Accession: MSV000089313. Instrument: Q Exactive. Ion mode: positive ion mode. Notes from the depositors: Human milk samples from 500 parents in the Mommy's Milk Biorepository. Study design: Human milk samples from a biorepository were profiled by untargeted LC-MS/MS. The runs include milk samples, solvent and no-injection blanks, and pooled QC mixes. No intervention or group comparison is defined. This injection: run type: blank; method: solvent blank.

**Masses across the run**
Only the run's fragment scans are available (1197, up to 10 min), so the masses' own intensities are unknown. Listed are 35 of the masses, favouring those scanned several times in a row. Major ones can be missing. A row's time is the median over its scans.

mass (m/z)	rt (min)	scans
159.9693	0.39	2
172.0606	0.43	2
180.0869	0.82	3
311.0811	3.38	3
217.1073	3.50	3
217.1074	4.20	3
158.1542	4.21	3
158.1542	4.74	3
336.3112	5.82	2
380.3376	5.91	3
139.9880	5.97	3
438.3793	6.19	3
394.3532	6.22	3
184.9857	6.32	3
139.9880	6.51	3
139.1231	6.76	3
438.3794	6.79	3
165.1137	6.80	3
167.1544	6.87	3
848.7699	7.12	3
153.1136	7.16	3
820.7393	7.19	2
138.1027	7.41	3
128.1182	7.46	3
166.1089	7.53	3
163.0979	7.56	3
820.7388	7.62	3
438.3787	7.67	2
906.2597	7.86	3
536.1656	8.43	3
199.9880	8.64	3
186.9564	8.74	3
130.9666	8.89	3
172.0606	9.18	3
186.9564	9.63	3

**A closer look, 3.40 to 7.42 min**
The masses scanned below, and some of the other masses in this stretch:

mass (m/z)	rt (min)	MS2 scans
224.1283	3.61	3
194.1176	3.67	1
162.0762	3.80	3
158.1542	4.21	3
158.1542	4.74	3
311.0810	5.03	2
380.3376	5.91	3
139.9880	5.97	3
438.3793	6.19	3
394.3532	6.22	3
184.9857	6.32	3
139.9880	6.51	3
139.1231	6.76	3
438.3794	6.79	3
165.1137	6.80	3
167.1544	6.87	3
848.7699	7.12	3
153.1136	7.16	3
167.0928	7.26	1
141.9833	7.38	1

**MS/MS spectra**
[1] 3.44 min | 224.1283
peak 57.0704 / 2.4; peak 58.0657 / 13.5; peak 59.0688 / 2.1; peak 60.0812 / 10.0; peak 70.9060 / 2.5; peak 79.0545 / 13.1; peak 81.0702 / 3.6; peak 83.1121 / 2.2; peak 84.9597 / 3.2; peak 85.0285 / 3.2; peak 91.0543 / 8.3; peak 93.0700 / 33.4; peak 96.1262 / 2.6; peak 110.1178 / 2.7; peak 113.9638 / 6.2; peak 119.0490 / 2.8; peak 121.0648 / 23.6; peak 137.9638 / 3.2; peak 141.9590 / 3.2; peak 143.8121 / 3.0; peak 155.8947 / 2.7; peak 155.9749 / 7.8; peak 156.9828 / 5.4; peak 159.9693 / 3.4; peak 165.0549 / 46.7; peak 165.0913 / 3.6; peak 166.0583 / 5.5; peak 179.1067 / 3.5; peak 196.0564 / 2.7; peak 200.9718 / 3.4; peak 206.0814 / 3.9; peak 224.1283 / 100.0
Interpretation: Ion formula C12H18NO3+; adduct and structure open.
Peak assignments: 224.1283: precursor | 179.1067: C11H15O2+ loss of CH3NO | 165.0913: C10H13O2+ loss of C2H5NO | 165.0549: C9H9O3+ loss of C3H9N | 121.0648: C8H9O+ loss of C4H9NO2 | 119.0490: C8H7O+ loss of C4H11NO2 | 93.0700: C7H9+ loss of C5H9NO3 | 91.0543: C7H7+ loss of C5H11NO3 | 85.0285: C4H5O2+ loss of C8H13NO | 81.0702: C6H9+ loss of C6H9NO3 | 79.0545: C6H7+ loss of C6H11NO3 | 60.0812: C3H10N+ loss of C9H8O3 | 58.0657: C3H8N+ loss of C9H10O3 | 57.0704: C4H9+ loss of C8H9NO3

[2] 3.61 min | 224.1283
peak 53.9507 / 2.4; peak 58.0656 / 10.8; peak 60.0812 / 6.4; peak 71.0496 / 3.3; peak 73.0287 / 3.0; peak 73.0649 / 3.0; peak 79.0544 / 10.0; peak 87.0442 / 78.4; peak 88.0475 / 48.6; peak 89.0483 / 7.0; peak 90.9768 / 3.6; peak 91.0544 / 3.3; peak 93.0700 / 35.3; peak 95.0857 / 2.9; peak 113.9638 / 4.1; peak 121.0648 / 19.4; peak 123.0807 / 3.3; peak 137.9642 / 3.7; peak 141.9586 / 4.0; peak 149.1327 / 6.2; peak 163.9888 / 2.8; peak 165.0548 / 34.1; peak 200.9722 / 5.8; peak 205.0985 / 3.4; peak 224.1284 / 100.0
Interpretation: Ion formula C12H18NO3+; adduct and structure open.
Peak assignments: 224.1284: precursor | 165.0548: C9H9O3+ loss of C3H9N | 149.1327: C11H17+ loss of CHNO3 | 123.0807: C8H11O+ loss of C4H7NO2 | 121.0648: C8H9O+ loss of C4H9NO2 | 93.0700: C7H9+ loss of C5H9NO3 | 91.0544: C7H7+ loss of C5H11NO3 | 87.0442: C4H7O2+ loss of C8H11NO | 79.0544: C6H7+ loss of C6H11NO3 | 71.0496: C4H7O+ loss of C8H11NO2 | 60.0812: C3H10N+ loss of C9H8O3 | 58.0656: C3H8N+ loss of C9H10O3

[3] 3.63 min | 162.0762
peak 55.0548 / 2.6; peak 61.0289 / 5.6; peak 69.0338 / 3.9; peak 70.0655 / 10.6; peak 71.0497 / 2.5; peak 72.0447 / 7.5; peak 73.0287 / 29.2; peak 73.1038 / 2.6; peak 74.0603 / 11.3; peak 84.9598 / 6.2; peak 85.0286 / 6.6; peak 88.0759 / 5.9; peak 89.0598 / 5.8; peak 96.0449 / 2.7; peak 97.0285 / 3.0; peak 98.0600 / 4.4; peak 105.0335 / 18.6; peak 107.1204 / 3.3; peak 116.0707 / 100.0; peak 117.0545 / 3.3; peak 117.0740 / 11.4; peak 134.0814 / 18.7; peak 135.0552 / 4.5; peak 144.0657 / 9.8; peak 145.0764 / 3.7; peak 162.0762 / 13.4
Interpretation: Likely formula C6H11NO4 ([M+H]+, ion C6H12NO4+).
Peak assignments: 162.0762: precursor | 144.0657: C6H10NO3+ loss of H2O | 134.0814: C5H12NO3+ loss of CO | 116.0707: C5H10NO2+ loss of CH2O2 | 98.0600: C5H8NO+ loss of CH2O2 + H2O | 89.0598: C4H9O2+ loss of C2H3NO2 | 88.0759: C4H10NO+ loss of C2H2O3 | 85.0286: C4H5O2+ loss of C2H7NO2 | 74.0603: C3H8NO+ loss of C3H4O3 | 73.0287: C3H5O2+ loss of C3H7NO2 | 72.0447: C3H6NO+ loss of C3H6O3 | 70.0655: C4H8N+ loss of C2H4O4 | 61.0289: C2H5O2+ loss of C4H7NO2

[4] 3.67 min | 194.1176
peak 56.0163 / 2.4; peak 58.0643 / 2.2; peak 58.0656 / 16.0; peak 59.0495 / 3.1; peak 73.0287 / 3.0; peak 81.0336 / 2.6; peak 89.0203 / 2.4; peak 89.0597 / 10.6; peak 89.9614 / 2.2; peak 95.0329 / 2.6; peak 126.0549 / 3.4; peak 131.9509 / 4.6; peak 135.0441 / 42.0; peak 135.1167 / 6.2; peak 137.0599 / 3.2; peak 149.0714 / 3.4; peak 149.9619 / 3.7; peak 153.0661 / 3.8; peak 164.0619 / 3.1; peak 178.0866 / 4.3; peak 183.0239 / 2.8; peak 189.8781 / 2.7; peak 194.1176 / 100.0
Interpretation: Likely formula C11H15NO2 ([M+H]+, ion C11H16NO2+).
Peak assignments: 194.1176: precursor | 178.0866: C10H12NO2+ loss of CH4 | 137.0599: C8H9O2+ loss of C3H7N | 135.1167: C10H15+ loss of CHNO2 | 135.0441: C8H7O2+ loss of C3H9N | 126.0549: C6H8NO2+ loss of C5H8 | 81.0336: C5H5O+ loss of C6H11NO | 73.0287: C3H5O2+ loss of C8H11N | 59.0495: C3H7O+ loss of C8H9NO | 58.0656: C3H8N+ loss of C8H8O2 | 58.0643: C3H8N+ loss of C8H8O2

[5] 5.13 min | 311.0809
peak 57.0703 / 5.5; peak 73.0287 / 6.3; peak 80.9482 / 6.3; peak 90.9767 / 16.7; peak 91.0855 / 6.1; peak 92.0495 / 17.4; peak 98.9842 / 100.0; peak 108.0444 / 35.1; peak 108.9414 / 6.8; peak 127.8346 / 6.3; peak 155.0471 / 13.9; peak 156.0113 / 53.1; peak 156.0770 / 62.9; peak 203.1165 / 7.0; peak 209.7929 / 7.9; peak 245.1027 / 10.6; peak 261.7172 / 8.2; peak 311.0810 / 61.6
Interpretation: Ion formula C12H15N4O4S+; adduct and structure open.
Peak assignments: 311.0810: precursor | 245.1027: C12H13N4O2+ loss of H2O2S | 156.0770: C6H10N3O2+ loss of C6H5NO2S | 156.0113: C6H6NO2S+ loss of C6H9N3O2 | 155.0471: C9H5N3+• | 108.0444: C6H6NO+ | 92.0495: C6H6N+ | 73.0287: C3H5O2+ | 57.0703: C4H9+

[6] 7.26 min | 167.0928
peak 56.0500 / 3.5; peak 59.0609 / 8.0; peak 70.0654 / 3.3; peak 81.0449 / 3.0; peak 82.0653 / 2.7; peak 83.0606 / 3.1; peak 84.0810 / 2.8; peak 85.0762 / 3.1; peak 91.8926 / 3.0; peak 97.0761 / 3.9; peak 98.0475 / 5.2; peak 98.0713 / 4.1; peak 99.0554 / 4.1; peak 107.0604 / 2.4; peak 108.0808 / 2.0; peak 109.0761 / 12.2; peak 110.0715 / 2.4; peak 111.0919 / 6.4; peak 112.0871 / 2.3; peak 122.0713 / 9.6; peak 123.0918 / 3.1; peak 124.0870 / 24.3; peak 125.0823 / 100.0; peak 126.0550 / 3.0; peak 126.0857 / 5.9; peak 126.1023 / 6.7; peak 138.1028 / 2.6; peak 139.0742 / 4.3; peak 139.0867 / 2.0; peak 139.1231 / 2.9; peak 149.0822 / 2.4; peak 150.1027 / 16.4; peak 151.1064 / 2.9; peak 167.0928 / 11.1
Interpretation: Likely formula C7H10N4O ([M+H]+, ion C7H11N4O+). Class: Organonitrogen compounds.
Candidates for C7H10N4O [M+H]+, with the chance of each: CC(=O)Nc1nc(C)nc(C)n1 (in silico): 9% | CC(=O)Nc1nnc(C)c(C)n1 (in silico): 5% | N-(4-amino-2-methylpyrimidin-5-yl)acetamide, CC(=O)Nc1cnc(C)nc1N: 4% | something else: 82%
Peak assignments: 167.0928: precursor | 125.0823: C5H9N4+ loss of C2H2O | 124.0870: C6H10N3+ loss of HNCO | 122.0713: C6H8N3+ loss of CH3NO | 111.0919: C6H11N2+ loss of CN2O | 109.0761: C6H9N2+ loss of CH2N2O | 99.0554: C4H7N2O+ loss of C3H4N2 | 98.0713: C4H8N3+ loss of C3H3NO | 59.0609: C2H7N2+ loss of C5H4N2O

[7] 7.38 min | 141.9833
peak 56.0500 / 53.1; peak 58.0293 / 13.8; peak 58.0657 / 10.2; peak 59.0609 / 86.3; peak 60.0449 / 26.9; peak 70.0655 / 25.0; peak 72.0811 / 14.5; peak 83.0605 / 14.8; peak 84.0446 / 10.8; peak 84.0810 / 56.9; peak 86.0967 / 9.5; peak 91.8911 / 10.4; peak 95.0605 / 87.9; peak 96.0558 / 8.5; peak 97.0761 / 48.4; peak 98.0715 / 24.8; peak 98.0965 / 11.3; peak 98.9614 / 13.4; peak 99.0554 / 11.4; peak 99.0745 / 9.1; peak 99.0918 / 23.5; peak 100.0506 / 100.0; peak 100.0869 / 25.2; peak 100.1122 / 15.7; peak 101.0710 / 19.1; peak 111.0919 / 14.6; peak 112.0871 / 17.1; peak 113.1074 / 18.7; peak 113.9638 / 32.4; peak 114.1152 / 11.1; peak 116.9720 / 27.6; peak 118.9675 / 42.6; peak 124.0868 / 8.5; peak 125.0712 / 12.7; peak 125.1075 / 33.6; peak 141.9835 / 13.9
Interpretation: Formula: undetermined. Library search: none.

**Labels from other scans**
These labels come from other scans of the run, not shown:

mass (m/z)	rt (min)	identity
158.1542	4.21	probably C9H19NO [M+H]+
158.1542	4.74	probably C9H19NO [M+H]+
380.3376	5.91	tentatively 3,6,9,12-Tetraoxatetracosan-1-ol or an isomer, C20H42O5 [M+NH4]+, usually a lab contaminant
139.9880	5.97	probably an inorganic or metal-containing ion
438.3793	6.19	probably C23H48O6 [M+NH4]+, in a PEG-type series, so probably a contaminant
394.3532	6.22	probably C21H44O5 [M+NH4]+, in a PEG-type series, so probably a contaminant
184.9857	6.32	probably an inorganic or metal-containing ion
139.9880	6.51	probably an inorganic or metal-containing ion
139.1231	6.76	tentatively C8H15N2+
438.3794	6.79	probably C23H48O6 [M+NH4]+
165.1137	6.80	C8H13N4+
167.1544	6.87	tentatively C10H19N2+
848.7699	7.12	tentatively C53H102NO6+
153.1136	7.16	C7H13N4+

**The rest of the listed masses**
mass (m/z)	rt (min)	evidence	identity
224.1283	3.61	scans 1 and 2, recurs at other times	C12H18NO3+ (perhaps background, or a peak's tail)
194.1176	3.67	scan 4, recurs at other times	probably C11H15NO2 [M+H]+ (perhaps background, or a peak's tail)
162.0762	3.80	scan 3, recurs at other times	probably C6H11NO4 [M+H]+ (perhaps background, or a peak's tail)
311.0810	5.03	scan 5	C12H15N4O4S+
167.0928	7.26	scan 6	probably C7H10N4O [M+H]+
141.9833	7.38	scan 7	unknown